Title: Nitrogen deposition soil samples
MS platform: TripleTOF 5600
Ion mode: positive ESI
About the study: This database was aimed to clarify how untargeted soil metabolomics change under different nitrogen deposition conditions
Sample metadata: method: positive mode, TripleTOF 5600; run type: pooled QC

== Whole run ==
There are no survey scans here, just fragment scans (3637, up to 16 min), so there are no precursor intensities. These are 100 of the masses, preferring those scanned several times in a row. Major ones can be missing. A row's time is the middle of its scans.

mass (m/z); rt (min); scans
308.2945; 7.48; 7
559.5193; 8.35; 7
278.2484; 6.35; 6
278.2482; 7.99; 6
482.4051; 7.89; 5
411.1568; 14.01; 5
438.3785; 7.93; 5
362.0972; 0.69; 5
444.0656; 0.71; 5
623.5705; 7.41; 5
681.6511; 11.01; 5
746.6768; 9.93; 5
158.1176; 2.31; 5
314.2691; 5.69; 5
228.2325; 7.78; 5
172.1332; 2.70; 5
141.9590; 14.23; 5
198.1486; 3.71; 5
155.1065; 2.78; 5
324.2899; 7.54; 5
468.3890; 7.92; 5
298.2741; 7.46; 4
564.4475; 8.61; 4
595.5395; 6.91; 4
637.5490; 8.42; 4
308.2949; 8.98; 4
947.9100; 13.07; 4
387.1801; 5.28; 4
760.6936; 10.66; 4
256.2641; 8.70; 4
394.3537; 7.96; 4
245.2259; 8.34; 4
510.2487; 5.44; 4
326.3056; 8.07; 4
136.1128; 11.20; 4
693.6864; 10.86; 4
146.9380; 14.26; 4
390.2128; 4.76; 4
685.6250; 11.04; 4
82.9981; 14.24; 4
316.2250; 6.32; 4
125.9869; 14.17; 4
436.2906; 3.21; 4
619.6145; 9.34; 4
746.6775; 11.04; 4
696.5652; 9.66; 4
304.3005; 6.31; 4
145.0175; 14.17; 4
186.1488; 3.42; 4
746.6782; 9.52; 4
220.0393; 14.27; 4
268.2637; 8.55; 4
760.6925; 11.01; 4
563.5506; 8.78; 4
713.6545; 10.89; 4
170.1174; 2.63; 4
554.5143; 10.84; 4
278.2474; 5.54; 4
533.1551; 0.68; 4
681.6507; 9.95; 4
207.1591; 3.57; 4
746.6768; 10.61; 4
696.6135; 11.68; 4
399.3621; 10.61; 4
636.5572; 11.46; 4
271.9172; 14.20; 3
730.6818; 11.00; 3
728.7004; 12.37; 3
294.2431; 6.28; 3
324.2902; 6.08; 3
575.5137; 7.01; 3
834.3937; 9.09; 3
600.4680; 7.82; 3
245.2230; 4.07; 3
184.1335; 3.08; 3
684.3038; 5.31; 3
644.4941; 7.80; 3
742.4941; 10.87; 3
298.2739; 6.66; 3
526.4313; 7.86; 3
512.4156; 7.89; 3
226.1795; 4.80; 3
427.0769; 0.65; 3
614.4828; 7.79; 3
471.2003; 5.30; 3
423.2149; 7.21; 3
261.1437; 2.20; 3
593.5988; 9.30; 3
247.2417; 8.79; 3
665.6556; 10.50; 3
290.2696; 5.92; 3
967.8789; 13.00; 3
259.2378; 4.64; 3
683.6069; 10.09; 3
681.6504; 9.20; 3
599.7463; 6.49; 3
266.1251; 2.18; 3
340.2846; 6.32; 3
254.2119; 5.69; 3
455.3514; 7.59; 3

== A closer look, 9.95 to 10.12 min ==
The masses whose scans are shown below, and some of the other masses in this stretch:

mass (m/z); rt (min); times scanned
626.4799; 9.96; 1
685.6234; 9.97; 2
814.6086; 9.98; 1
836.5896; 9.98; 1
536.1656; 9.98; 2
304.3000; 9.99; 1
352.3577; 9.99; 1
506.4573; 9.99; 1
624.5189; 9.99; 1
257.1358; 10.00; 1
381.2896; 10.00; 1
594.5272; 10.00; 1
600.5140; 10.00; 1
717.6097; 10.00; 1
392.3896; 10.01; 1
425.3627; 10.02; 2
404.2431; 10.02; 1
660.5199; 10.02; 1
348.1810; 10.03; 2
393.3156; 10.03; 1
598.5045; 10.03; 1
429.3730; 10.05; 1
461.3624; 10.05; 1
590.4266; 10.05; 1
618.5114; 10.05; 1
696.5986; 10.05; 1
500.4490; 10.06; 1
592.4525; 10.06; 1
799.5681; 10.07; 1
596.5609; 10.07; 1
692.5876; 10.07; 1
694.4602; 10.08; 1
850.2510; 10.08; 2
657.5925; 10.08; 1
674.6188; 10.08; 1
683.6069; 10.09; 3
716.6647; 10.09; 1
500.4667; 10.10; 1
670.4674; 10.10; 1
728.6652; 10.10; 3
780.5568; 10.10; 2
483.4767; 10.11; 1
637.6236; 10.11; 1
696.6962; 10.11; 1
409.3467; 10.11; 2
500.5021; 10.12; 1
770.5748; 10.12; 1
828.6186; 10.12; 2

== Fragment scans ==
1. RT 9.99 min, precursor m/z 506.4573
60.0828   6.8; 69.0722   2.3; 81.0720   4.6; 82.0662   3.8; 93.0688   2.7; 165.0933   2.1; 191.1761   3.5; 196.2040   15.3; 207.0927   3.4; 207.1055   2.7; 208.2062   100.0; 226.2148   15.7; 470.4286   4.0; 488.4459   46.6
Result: Tentative composition C32H60NO3+. This ion alone may not settle the call.
Assigned peaks:
208.2062: C14H26N+
488.4459: C32H58NO2+ (loss of H2O)

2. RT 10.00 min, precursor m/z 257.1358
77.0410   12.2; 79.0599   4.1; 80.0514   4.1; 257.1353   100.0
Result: The ion is C11H22NaO5+. This ion alone may not settle the call.

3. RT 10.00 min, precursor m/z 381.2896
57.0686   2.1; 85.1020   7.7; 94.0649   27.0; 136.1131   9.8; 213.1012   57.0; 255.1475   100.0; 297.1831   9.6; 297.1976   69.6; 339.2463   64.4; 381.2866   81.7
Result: Low-mass fragments fit 136.1131 C9H14N+, 94.0649 C6H8N+, 85.1020 C6H13+.

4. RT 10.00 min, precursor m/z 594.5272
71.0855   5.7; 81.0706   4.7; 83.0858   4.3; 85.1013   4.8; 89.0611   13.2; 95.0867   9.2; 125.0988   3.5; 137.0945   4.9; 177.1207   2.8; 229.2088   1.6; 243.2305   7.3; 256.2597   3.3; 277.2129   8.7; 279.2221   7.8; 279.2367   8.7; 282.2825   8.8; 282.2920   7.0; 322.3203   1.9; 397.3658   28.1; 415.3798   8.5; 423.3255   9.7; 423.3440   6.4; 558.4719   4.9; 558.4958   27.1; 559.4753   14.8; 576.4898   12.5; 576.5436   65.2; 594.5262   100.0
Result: Low-mass fragments fit 95.0867 C7H11+, 85.1013 C6H13+, 83.0858 C6H11+, 81.0706 C6H9+, 71.0855 C5H11+.

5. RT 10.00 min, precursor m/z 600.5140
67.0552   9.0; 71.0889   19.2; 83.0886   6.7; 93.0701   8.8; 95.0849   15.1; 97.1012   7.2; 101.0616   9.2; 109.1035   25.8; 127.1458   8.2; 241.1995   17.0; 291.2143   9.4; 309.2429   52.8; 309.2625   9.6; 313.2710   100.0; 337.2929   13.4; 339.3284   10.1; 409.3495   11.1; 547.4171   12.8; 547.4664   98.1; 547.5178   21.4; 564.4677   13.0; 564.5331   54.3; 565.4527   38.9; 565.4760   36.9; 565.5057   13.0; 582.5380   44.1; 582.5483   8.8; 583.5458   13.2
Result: Mass differences fit H2O + NH3 to 565.4760. Low-mass fragments fit 97.1012 C7H13+, 93.0701 C7H9+, 67.0552 C5H7+.

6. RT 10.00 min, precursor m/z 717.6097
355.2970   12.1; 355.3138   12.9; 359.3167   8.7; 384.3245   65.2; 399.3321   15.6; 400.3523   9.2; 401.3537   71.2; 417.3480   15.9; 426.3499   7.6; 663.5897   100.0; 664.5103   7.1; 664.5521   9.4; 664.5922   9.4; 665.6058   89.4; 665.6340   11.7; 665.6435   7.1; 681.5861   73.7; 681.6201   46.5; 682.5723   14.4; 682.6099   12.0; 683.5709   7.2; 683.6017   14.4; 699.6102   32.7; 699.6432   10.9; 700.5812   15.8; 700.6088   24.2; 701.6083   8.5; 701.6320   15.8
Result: Mass differences fit NH3 to 700.5812, H2O + NH3 to 682.5723, 2 H2O to 681.5861.

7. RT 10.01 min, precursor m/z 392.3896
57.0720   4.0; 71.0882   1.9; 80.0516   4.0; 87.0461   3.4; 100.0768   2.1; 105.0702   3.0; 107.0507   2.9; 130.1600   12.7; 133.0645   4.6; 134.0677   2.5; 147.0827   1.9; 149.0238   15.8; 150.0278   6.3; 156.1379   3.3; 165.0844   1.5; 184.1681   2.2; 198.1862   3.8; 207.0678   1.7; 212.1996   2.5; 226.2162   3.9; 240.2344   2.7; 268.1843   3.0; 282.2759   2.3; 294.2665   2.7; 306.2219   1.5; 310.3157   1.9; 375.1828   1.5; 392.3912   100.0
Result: The ion is C26H50NO+. This scan alone may not settle the call.

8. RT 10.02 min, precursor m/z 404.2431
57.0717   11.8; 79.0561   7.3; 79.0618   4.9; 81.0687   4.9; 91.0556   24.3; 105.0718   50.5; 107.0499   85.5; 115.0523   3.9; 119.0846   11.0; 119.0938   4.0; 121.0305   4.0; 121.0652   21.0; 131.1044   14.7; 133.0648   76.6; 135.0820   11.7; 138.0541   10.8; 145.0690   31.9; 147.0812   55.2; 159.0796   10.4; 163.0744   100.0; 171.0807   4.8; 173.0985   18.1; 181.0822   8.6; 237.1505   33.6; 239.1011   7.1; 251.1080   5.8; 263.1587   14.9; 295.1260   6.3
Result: Likely formula C23H33NO5 ([M+H]+, ion C23H34NO5+).
Assigned peaks:
81.0687: C6H9+
91.0556: C7H7+
107.0499: C7H7O+
119.0846: C9H11+
121.0652: C8H9O+
133.0648: C9H9O+
138.0541: C7H8NO2+
147.0812: C10H11O+
159.0796: C11H11O+
163.0744: C10H11O2+
171.0807: C12H11O+
237.1505: C14H21O3+ (loss of C9H13NO2)

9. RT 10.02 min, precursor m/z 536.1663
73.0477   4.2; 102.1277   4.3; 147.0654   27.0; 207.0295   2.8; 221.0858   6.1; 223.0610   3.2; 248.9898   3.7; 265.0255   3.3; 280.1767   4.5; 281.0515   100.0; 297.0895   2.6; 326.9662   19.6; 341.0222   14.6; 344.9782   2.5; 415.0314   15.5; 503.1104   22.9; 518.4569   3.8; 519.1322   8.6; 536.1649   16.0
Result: Reads as siloxane background ion.

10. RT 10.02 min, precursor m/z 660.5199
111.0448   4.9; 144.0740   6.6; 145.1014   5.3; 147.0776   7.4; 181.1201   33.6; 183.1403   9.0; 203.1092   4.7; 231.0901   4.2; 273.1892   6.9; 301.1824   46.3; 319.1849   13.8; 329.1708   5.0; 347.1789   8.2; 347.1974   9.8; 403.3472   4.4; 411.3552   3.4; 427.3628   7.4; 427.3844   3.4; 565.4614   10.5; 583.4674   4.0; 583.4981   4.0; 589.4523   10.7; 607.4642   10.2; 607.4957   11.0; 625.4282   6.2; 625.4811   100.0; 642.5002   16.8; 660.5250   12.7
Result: Tentative composition C40H70NO6+. This scan alone may not settle the call.
Assigned peaks:
111.0448: C6H7O2+
145.1014: C11H13+
565.4614: C38H61O3+
607.4957: C37H67O6+ (loss of C3H3N)
625.4811: C40H65O5+ (loss of H2O + NH3)
660.5250: C40H70NO6+ (precursor)

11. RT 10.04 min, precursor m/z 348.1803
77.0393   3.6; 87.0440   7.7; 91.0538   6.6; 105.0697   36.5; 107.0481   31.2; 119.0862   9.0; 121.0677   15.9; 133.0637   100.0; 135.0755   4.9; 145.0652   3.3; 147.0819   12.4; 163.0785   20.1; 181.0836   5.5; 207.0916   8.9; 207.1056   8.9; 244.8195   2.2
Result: Likely formula C19H22O5 ([M+NH4]+, ion C19H26NO5+).
Assigned peaks:
87.0440: C4H7O2+
91.0538: C7H7+
105.0697: C8H9+
107.0481: C7H7O+
119.0862: C9H11+
133.0637: C9H9O+
Structure candidates for C19H22O5 [M+NH4]+, most likely first:
OCC(O)COc1ccc(Cc2ccc(OCC3CO3)cc2)cc1 (0.18)
OCC(O)COc1ccccc1Cc1ccccc1OCC1CO1 (0.06)
OCC(O)COc1ccccc1Cc1ccc(OCC2CO2)cc1 (0.05)
other (0.71)

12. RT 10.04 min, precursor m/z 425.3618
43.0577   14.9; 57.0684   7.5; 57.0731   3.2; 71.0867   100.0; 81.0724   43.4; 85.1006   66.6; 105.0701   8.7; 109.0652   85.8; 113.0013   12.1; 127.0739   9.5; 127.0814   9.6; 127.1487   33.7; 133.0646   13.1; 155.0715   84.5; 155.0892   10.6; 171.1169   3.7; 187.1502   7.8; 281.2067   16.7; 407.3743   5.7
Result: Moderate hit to DINCH, C(CCCOC(=O)C1CCCCC1C(=O)OCCCCCCC(C)C)CCC(C)C; C26H48O4 as [M+H]+. The formula is firmer than the structure.
Assigned peaks:
71.0867: C5H11+
85.1006: C6H13+
109.0652: C7H9O+
127.1487: C9H19+
155.0715: C8H11O3+

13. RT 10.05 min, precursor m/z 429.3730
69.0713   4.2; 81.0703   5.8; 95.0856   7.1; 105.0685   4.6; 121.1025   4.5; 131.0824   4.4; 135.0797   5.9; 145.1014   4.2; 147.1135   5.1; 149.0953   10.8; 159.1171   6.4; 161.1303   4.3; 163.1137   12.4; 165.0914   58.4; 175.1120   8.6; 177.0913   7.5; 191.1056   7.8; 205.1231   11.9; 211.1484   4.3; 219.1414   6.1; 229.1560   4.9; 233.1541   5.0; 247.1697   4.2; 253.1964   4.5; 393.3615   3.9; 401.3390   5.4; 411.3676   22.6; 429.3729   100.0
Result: The ion is C29H49O2+.
Assigned peaks:
81.0703: C6H9+
95.0856: C7H11+
121.1025: C9H13+
135.0797: C9H11O+
145.1014: C11H13+
149.0953: C10H13O+
159.1171: C12H15+
165.0914: C10H13O2+
175.1120: C12H15O+
177.0913: C11H13O2+
191.1056: C12H15O2+
205.1231: C13H17O2+
211.1484: C16H19+
233.1541: C15H21O2+ (loss of C14H28)
247.1697: C16H23O2+ (loss of C13H26)
401.3390: C27H45O2+ (loss of C2H4)
429.3729: C29H49O2+ (precursor)
Structure candidates for C29H48O2 [M+H]+, most likely first:
CCC(CCC(C)C1CCC2C3C(=O)C=C4CC(O)CCC4(C)C3CCC12C)C(C)C (0.26)
Cc1c(C)c2c(c(C)c1O)CCC(C)(CCCC(C)C=CCC(C)CCCC(C)C)O2 (0.14)
Stigmastane-3,6-dione, CCC(CCC(C)C1CCC2C3CC(=O)C4CC(=O)CCC4(C)C3CCC12C)C(C)C (0.11)
other (0.49)

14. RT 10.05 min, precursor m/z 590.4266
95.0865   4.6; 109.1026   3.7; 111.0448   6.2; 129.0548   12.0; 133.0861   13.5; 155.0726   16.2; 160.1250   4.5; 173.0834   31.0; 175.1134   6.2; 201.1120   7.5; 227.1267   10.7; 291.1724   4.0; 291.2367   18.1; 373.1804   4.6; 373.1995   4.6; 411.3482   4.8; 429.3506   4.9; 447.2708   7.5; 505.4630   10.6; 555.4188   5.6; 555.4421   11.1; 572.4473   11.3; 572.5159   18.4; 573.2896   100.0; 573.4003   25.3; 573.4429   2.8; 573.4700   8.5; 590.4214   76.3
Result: Mass differences fit NH3 to 573.4003. Low-mass fragments fit 111.0448 C6H7O2+.

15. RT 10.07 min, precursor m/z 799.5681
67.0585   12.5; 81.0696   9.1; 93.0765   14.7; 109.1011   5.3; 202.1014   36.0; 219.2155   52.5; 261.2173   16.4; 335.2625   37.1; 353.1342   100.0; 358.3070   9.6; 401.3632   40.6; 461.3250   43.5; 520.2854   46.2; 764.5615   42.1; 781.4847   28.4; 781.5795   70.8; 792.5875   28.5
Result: Low-mass fragments fit 109.1011 C8H13+, 81.0696 C6H9+.

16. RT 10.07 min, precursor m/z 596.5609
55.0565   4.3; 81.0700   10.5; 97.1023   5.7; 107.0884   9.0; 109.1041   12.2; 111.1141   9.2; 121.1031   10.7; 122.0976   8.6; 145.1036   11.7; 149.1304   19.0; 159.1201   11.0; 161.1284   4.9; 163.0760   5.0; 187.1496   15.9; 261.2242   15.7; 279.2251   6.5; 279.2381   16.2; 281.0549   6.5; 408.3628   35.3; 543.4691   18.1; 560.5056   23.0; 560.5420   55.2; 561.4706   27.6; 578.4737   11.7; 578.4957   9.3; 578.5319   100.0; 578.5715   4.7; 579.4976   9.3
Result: The ion is C37H74NO4+.
Assigned peaks:
81.0700: C6H9+
97.1023: C7H13+
163.0760: C10H11O2+
187.1496: C14H19+
560.5420: C37H70NO2+ (loss of 2 H2O)

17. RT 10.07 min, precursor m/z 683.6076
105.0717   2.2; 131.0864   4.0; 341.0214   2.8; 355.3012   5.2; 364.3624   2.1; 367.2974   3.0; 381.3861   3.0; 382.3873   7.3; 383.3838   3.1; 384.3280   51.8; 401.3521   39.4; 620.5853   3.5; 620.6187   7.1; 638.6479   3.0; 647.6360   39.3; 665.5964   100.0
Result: Mass differences fit H2O to 665.5964. Candidate ion formulas, none certain: C44H79N2O3+, score 0.60. If right, neutral C44H78N2O3, [M+H]+. Under C44H79N2O3+: peaks explained: 665.5964 C44H77N2O2+, 401.3521 C26H45N2O+, 384.3280 C26H42NO+, 355.3012 C25H39O+, 131.0864 C10H11+.

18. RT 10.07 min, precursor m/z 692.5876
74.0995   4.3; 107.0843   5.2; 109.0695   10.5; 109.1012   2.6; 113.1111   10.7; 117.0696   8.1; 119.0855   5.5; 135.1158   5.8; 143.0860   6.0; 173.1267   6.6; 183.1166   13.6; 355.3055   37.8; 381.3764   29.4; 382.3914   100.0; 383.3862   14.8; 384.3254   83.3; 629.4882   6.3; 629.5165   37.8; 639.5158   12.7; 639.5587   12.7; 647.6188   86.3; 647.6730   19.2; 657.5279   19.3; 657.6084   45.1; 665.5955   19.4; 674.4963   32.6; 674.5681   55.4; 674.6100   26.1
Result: Low-mass fragments fit 143.0860 C11H11+, 119.0855 C9H11+, 117.0696 C9H9+.

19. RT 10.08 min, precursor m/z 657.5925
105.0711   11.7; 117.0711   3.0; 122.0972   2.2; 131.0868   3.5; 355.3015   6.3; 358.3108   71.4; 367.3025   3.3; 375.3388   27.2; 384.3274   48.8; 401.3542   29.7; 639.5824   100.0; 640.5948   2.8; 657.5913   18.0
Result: Tentative composition C42H77N2O3+. Likely class: Fatty Acyls.
Assigned peaks:
105.0711: C8H9+
355.3015: C25H39O+
358.3108: C24H40NO+
375.3388: C24H43N2O+
384.3274: C26H42NO+
401.3542: C26H45N2O+
639.5824: C42H75N2O2+ (loss of H2O)
657.5913: C42H77N2O3+ (precursor)

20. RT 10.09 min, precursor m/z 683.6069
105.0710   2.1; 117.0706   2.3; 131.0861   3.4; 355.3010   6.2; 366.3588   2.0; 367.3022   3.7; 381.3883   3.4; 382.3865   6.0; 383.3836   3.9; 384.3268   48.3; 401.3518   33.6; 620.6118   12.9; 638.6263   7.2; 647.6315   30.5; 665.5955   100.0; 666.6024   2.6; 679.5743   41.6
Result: Mass differences fit H2O to 665.5955, HCl to 647.6315.

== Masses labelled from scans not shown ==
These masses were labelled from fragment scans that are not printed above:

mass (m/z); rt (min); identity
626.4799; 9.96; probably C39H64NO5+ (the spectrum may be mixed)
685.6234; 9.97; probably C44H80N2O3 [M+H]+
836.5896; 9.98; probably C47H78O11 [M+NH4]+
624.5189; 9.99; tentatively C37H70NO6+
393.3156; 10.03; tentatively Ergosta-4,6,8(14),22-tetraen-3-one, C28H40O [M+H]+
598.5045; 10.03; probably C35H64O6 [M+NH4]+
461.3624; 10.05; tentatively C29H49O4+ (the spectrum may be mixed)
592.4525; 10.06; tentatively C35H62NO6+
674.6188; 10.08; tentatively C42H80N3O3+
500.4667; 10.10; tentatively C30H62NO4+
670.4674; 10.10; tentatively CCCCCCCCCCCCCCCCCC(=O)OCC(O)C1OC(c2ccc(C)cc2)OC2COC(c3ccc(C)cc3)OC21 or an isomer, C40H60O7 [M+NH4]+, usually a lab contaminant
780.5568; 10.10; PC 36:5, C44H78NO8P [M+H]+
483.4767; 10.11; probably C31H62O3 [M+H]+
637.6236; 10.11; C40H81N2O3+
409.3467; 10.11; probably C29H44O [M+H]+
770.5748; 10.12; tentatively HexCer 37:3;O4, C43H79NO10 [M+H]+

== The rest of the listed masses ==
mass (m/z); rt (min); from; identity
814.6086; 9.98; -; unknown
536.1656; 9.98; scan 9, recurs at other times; probably a siloxane background ion (perhaps background, or a peak's tail)
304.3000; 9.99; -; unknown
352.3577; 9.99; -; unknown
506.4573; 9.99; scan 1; tentatively C32H60NO3+
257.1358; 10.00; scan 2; probably C11H22NaO5+
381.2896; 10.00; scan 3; unknown
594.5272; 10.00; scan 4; unknown
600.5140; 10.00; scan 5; unknown
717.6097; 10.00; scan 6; unknown
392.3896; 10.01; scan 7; probably C26H50NO+
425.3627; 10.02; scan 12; tentatively DINCH or an isomer, C26H48O4 [M+H]+, usually a lab contaminant
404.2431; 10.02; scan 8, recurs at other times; probably C23H33NO5 [M+H]+ (perhaps background, or a peak's tail)
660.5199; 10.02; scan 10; tentatively C40H70NO6+
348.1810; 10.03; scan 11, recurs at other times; probably C19H22O5 [M+NH4]+ (perhaps background, or a peak's tail)
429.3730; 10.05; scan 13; C29H49O2+
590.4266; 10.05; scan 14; unknown
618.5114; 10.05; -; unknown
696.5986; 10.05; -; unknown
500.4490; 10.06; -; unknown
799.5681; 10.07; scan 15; unknown
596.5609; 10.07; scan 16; C37H74NO4+
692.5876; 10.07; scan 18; unknown
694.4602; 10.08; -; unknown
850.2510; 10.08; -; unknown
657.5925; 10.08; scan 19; tentatively C42H77N2O3+
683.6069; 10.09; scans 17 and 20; unknown
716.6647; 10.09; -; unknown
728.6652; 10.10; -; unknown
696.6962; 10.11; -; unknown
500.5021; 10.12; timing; probably [M+NH4]+ of the molecule that gives 483.4767 (C31H62O3)
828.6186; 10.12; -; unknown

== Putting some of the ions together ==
- At 10.11 min, 2 masses probably come from one molecule, C31H62O3: 483.4767 [M+H]+ and 500.5021 [M+NH4]+.